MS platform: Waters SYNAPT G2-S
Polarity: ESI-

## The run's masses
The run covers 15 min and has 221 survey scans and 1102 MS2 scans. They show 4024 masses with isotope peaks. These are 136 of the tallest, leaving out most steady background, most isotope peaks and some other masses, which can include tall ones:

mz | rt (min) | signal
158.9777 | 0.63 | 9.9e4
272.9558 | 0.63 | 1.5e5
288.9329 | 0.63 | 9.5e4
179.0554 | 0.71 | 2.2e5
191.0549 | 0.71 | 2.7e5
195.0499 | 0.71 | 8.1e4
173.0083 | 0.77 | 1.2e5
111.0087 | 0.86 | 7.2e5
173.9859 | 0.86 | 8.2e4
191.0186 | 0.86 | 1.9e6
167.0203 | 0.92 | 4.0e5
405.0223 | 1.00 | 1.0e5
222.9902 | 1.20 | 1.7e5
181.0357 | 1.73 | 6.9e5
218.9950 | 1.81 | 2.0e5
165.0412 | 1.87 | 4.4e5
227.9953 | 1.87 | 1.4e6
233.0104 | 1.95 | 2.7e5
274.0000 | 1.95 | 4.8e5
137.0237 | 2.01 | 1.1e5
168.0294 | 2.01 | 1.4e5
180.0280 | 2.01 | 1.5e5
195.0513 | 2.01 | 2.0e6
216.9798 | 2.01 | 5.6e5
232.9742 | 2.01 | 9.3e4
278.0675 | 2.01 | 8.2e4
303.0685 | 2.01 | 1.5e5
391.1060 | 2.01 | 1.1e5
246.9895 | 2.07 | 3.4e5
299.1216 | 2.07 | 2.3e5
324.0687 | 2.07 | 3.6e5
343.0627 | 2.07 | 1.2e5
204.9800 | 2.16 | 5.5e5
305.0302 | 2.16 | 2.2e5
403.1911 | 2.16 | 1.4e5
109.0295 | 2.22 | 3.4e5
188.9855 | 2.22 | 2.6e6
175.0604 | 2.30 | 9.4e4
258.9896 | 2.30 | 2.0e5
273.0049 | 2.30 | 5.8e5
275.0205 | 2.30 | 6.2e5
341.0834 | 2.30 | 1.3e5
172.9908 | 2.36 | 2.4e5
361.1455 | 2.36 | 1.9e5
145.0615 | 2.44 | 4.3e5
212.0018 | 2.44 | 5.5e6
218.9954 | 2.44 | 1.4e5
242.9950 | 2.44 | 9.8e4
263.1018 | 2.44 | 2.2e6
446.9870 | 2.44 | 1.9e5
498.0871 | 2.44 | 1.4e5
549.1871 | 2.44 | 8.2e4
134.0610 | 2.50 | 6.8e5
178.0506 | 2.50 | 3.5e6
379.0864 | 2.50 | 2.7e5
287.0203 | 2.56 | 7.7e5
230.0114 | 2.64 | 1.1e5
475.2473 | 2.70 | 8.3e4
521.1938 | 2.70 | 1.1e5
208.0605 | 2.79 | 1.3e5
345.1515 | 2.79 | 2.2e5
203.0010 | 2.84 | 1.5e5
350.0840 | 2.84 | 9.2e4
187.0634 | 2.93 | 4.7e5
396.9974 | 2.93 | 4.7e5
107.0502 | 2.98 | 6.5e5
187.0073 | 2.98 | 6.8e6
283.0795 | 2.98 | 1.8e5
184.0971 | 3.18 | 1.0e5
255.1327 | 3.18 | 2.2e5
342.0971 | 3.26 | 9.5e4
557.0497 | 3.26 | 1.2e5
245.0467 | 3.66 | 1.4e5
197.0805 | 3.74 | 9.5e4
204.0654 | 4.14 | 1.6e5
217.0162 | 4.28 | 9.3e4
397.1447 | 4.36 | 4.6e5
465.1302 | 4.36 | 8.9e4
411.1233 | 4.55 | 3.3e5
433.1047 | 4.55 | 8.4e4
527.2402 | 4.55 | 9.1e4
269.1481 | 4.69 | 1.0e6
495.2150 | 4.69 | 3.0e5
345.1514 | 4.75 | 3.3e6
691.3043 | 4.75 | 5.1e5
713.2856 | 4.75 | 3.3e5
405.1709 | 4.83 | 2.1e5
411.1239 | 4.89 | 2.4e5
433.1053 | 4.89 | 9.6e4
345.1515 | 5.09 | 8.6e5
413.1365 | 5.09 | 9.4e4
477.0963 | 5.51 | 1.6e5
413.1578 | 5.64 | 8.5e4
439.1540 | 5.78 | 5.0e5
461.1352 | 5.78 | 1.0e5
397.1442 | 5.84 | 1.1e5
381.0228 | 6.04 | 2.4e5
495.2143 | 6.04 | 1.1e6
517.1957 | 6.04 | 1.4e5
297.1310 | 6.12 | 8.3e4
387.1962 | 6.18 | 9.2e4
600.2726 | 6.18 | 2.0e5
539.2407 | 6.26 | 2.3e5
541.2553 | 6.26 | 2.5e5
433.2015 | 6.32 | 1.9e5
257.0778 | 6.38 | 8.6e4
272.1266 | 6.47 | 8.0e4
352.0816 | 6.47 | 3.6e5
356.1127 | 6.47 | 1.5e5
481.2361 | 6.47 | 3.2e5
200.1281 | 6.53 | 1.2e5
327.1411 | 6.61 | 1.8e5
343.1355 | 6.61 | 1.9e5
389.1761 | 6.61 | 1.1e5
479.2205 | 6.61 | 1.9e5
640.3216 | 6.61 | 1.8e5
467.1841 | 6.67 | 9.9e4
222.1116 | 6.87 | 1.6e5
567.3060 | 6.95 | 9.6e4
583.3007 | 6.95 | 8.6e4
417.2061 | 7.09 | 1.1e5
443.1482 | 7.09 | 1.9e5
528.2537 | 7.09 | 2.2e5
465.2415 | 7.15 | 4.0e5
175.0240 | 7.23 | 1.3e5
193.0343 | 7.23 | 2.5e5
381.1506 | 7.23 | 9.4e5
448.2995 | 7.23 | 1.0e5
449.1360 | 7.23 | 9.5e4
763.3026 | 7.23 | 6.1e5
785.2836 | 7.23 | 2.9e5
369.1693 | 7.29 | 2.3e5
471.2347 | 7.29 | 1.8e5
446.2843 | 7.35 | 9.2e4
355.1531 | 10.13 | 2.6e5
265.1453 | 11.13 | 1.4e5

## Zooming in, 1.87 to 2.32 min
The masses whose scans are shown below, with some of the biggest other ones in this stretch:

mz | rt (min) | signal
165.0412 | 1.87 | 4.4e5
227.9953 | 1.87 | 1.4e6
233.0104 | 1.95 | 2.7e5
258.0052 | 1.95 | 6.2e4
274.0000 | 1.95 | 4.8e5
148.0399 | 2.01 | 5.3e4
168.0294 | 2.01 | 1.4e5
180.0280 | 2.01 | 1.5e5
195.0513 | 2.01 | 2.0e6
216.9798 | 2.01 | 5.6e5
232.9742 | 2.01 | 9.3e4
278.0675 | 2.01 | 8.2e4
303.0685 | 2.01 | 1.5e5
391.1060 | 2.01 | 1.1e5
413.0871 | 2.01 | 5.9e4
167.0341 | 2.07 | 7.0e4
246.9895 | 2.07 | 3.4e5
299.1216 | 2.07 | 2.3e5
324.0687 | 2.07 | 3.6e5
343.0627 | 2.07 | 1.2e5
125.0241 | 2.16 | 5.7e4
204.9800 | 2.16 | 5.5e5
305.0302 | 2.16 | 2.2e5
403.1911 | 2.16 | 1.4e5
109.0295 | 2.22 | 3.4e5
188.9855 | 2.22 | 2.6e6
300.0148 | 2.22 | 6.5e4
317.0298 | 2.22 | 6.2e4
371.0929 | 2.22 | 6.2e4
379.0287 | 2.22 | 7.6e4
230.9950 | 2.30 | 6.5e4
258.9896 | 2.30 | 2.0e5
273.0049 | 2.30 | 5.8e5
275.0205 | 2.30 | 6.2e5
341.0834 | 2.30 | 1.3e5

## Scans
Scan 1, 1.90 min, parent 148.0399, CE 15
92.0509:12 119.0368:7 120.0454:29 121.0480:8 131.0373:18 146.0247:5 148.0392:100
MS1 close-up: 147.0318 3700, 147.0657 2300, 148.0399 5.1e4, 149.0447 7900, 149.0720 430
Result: Ion formula C8H6NO2-; adduct and structure open. Possibly formed in the source. Estimated probability 1.00.
Peak formulas, by exact mass:
- 92.0509: C6H6N- loss of C2O2
- 120.0454: C7H6NO- loss of CO
- 148.0392: C8H6NO2- (precursor)

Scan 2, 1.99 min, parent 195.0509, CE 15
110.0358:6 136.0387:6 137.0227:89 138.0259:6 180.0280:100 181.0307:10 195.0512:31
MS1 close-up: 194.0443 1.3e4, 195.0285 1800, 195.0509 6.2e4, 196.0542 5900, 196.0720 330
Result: C7H7N4O3-; most likely C7H8N4O3 as [M-H]-. No structure assigned. Estimated probability 0.99.
Ranked candidates for C7H8N4O3 [M-H]-:
- 1,7-dimethyluric acid, Cn1c(=O)[nH]c2[nH]c(=O)n(C)c2c1=O (0.40)
- 6,8-dihydroxy-3,7-dimethylpurin-2-one, Cn1c(=O)[nH]c(=O)c2c1[nH]c(=O)n2C (0.07)
- 3-hydroxy-1,8-dimethyl-7H-purine-2,6-dione, Cc1nc2c([nH]1)c(=O)n(C)c(=O)n2O (0.05)
- 1,9-dimethyluric acid, Cn1c(=O)[nH]c2c([nH]c(=O)n2C)c1=O (0.03)
- none of these (0.45)
Peak formulas, by exact mass:
- 110.0358: C4H4N3O- loss of C3H3NO2
- 195.0512: C7H7N4O3- (precursor)

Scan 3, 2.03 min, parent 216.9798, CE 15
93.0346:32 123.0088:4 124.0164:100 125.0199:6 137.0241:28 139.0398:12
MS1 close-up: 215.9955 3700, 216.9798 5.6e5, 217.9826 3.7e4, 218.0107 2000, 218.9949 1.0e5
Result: C7H5O6S-; most likely C7H6O6S as [M-H]-. No structure assigned. Estimated probability 0.95. Likely class: Organic sulfuric acids and derivatives.
Peak formulas, by exact mass:
- 93.0346: C6H5O- loss of CO5S
- 137.0241: C7H5O3- loss of SO3

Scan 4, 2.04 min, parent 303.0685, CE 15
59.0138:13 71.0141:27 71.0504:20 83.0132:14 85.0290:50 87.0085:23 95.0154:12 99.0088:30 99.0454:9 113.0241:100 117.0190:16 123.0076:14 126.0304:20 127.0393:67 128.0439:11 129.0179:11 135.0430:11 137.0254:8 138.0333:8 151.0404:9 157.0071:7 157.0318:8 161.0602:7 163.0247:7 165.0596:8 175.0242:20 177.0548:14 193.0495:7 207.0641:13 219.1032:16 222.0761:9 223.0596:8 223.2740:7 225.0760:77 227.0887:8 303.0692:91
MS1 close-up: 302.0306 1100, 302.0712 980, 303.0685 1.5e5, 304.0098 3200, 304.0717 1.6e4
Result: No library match. No confident formula.

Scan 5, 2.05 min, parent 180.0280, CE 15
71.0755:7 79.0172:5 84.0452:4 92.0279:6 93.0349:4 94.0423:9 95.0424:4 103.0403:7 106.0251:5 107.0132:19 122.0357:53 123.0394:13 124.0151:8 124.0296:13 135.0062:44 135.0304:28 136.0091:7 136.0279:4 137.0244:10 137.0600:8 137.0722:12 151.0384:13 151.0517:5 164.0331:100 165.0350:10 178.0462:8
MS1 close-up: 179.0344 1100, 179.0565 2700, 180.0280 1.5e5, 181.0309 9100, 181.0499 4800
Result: Appears at about the same time as scan 2, which has this ion among its fragments, so it may be a piece broken off in the ion source. From this scan alone: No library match. No confident formula. Neutral losses: CH3NO to 135.0062.

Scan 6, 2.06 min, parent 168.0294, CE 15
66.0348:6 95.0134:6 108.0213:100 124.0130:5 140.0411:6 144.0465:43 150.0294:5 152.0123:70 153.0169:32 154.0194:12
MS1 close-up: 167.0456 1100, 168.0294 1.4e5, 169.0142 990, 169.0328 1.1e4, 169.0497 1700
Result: Ion formula probably C7H6NO4-. Estimated probability 0.74.
Ranked candidates for C7H7NO4 [M-H]-:
- amino 3,4-dihydroxybenzoate, NOC(=O)c1ccc(O)c(O)c1 (0.19)
- amino 2,5-dihydroxybenzoate, NOC(=O)c1cc(O)ccc1O (0.05)
- Didox, O=C(NO)c1ccc(O)c(O)c1 (0.04)
- none of these (0.72)
Peak formulas, by exact mass:
- 66.0348: C4H4N- loss of C3H2O4
- 95.0134: C5H3O2- loss of C2H3NO2

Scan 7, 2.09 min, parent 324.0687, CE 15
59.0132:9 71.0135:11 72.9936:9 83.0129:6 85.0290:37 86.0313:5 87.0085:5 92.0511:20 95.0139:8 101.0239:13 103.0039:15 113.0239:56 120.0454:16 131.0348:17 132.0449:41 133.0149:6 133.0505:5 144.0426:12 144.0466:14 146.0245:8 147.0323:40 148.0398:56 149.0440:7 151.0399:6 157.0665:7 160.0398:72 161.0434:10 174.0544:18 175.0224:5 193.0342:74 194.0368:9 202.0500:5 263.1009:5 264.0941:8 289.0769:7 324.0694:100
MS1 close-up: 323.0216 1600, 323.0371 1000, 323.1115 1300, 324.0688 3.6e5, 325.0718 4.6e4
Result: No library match. Formula candidates: C15H12F2NO5- 0.69; C9H14N3O10- 0.20. Top candidate: [M-H]- of C15H13F2NO5. Under C15H12F2NO5-: fragment formulas: 202.0500 C11H8NO3-, 175.0224 C7H5F2O3-, 160.0398 C9H6NO2-, 151.0399 C8H7O3-, 148.0398 C8H6NO2-, 133.0149 C4H5O5-, 132.0449 C8H6NO-, 131.0348 C5H7O4-, 113.0239 C5H5O3-, 103.0039 C3H3O4-, 101.0239 C4H5O3-, 87.0085 C3H3O3-, 85.0290 C4H5O2-, 83.0129 C4H3O2-, 72.9936 C2HO3-, 71.0135 C3H3O2-, 59.0132 C2H3O2-.

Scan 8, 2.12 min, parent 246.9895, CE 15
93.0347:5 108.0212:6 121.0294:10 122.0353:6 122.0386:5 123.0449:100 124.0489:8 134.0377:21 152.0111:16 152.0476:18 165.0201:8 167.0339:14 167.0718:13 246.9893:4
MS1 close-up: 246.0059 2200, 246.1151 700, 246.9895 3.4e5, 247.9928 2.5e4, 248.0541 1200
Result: C8H7O7S-; most likely C8H8O7S as [M-H]-. No structure assigned. Estimated probability 0.96. Likely class: Organic sulfuric acids and derivatives.
Peak formulas, by exact mass:
- 93.0347: C6H5O- loss of C2H2O6S
- 121.0294: C7H5O2- loss of CH2O5S
- 123.0449: C7H7O2- loss of CO5S
- 165.0201: C8H5O4- loss of H2O3S
- 167.0339: C8H7O4- loss of SO3
- 246.9893: C8H7O7S- (precursor)

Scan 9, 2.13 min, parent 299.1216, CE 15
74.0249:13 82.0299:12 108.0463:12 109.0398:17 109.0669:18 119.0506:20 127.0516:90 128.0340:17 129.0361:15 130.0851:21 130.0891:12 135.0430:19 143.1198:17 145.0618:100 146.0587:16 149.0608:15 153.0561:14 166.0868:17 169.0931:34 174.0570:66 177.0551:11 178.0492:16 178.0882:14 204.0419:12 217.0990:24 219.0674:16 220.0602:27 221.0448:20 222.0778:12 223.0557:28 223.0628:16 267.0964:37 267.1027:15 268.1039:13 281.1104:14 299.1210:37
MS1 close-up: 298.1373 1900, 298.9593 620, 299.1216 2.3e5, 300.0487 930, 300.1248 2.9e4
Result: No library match. No confident formula. Neutral losses: H2O to 281.1104, CH4O to 267.0964.

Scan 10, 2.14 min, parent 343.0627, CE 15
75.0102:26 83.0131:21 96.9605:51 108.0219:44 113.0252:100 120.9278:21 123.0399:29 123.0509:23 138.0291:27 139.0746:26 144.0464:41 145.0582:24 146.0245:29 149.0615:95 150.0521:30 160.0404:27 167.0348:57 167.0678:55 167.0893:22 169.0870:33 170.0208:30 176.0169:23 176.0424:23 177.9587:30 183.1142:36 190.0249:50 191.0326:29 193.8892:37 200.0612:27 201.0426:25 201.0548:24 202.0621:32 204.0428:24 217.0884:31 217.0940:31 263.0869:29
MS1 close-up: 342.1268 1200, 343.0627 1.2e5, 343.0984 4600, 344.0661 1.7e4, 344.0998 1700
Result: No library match. Formula candidates: C12H16N4O4PS- 0.21; C13H15N2O7S- 0.10.

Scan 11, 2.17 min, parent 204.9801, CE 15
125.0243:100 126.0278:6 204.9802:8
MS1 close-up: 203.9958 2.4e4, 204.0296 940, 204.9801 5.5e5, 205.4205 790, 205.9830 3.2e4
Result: C6H5O6S-; most likely C6H6O6S as [M-H]-. No structure assigned. Estimated probability 0.98. Likely class: Organic sulfuric acids and derivatives.
Ranked candidates for C6H6O6S [M-H]-:
- Pyrogallol-2-O-sulfate, O=S(=O)(O)Oc1c(O)cccc1O (0.06)
- 4-hydroxycatechol sulfate, O=S(=O)(O)Oc1cc(O)ccc1O (0.06)
- Pyrogallol-1-O-sulphate, O=S(=O)(O)Oc1cccc(O)c1O (0.04)
- (3,4-dihydroxyphenyl) hydrogen sulfate, O=S(=O)(O)Oc1ccc(O)c(O)c1 (in silico) (0.04)
- none of these (0.80)
Peak formulas, by exact mass:
- 125.0243: C6H5O3- loss of SO3
- 204.9802: C6H5O6S- (precursor)

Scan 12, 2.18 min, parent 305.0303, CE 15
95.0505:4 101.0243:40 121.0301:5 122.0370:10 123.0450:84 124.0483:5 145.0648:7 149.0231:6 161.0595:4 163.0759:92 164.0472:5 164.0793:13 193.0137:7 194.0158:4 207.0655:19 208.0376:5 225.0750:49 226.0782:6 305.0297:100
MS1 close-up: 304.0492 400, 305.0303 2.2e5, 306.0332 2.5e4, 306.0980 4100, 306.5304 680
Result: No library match. No confident formula. Neutral losses: SO3 to 225.0750.

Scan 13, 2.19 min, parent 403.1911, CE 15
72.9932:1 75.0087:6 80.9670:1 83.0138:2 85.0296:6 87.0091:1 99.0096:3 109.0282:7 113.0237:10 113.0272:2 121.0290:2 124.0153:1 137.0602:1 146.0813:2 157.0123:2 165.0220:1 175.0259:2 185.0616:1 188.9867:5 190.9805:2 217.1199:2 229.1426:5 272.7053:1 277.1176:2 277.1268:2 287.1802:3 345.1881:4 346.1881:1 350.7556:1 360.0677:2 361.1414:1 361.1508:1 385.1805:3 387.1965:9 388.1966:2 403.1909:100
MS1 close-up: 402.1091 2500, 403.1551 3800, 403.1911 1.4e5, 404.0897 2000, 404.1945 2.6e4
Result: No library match. No confident formula. Neutral losses: H2O to 385.1805.

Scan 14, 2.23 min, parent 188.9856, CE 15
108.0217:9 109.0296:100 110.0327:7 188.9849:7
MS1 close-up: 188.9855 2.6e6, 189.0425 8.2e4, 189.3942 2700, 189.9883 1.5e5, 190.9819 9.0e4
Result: C6H5O5S-; most likely C6H6O5S as [M-H]-. No structure assigned. Estimated probability 0.98. Likely class: Organic sulfuric acids and derivatives.
Ranked candidates for C6H6O5S [M-H]-:
- Pyrocatechol sulfate, O=S(=O)(O)Oc1ccccc1O (0.46)
- none of these (0.54)
Peak formulas, by exact mass:
- 109.0296: C6H5O2- loss of SO3
- 188.9849: C6H5O5S- (precursor)

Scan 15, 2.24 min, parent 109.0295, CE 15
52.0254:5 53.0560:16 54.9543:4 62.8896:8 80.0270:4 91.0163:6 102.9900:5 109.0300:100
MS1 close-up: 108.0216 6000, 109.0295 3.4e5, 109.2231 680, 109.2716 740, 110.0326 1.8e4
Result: Appears at about the same time as scan 14, which has this ion among its fragments, so it may be a piece formed before the scan. Without that clue: Ion formula C6H5O2-; adduct and structure open. Possibly formed in the source.

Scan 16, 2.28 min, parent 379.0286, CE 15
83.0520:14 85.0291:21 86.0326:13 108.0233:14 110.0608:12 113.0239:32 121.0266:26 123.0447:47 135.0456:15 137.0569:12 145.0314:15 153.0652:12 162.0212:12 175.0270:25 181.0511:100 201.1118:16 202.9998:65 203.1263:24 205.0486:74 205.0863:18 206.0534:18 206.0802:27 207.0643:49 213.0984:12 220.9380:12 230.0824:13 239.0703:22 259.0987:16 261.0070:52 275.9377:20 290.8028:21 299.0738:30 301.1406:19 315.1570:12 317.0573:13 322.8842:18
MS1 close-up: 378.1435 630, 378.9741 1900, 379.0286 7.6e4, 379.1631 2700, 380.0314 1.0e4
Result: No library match. Formula candidates: C10H12N4O10P- 0.74. Top candidate: [M-H]- of C10H13N4O10P. Under C10H12N4O10P-: fragment formulas: 121.0266 C2H5N2O4-, 113.0239 C5H5O3-, 110.0608 C6H8NO-, 85.0291 C4H5O2-.

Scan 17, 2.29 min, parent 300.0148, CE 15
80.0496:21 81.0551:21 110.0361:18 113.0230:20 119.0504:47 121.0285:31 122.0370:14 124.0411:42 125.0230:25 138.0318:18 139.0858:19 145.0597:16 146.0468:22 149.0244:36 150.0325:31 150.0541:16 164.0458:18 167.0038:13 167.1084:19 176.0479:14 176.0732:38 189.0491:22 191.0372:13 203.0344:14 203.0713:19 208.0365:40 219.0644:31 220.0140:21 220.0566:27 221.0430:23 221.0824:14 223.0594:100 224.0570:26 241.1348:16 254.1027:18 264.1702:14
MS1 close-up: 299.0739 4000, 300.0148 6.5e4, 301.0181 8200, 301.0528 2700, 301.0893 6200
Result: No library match. No confident formula. Neutral losses: SO3 to 220.0566.

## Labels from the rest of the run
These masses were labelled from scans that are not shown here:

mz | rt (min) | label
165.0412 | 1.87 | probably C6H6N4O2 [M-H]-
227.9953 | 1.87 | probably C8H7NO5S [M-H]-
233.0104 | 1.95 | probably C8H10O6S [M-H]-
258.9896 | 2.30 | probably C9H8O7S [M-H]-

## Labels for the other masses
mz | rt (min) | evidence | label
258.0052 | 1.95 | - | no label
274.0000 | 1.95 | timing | probably [M+HCOO]- of the molecule that gives 227.9953 (C8H7NO5S)
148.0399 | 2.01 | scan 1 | C8H6NO2-
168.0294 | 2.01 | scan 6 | tentatively C7H6NO4-
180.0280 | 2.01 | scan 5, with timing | probably an in-source fragment of the molecule that gives 195.0513 (C7H8N4O3)
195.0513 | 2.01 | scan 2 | probably C7H8N4O3 [M-H]-
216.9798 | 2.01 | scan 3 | probably C7H6O6S [M-H]-
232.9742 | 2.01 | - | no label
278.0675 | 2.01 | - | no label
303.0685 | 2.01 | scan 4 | no label
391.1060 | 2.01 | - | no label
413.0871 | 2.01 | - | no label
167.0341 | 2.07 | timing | probably an in-source fragment of the molecule that gives 246.9895 (C8H8O7S)
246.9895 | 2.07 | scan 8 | probably C8H8O7S [M-H]-
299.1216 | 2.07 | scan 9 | no label
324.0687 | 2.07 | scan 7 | no label
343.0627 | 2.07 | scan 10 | no label
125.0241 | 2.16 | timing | probably an in-source fragment of the molecule that gives 204.9800 (C6H6O6S)
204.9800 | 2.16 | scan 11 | probably C6H6O6S [M-H]-
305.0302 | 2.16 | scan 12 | no label
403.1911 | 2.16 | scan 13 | no label
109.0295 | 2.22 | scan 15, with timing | C6H5O2-, probably an in-source fragment of the molecule that gives 188.9855 (C6H6O5S)
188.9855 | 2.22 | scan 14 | probably C6H6O5S [M-H]-
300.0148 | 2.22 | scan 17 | no label
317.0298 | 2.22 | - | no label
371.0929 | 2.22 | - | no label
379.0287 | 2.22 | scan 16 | no label
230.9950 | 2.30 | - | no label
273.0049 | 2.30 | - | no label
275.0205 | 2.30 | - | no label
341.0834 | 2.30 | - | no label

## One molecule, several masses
- At 1.87 min, 2 masses probably come from one molecule, C8H7NO5S: 227.9953 [M-H]- and 274.0000 [M+HCOO]-.
- At 2.01 min, 2 masses probably come from one molecule, C7H8N4O3: 195.0513 [M-H]- and 180.0280 fragment.
- At 2.07 min, 2 masses probably come from one molecule, C8H8O7S: 246.9895 [M-H]- and 167.0341 fragment.
- At 2.16 min, 2 masses probably come from one molecule, C6H6O6S: 204.9800 [M-H]- and 125.0241 fragment.
- At 2.22 min, 2 masses probably come from one molecule, C6H6O5S: 188.9855 [M-H]- and 109.0295 fragment.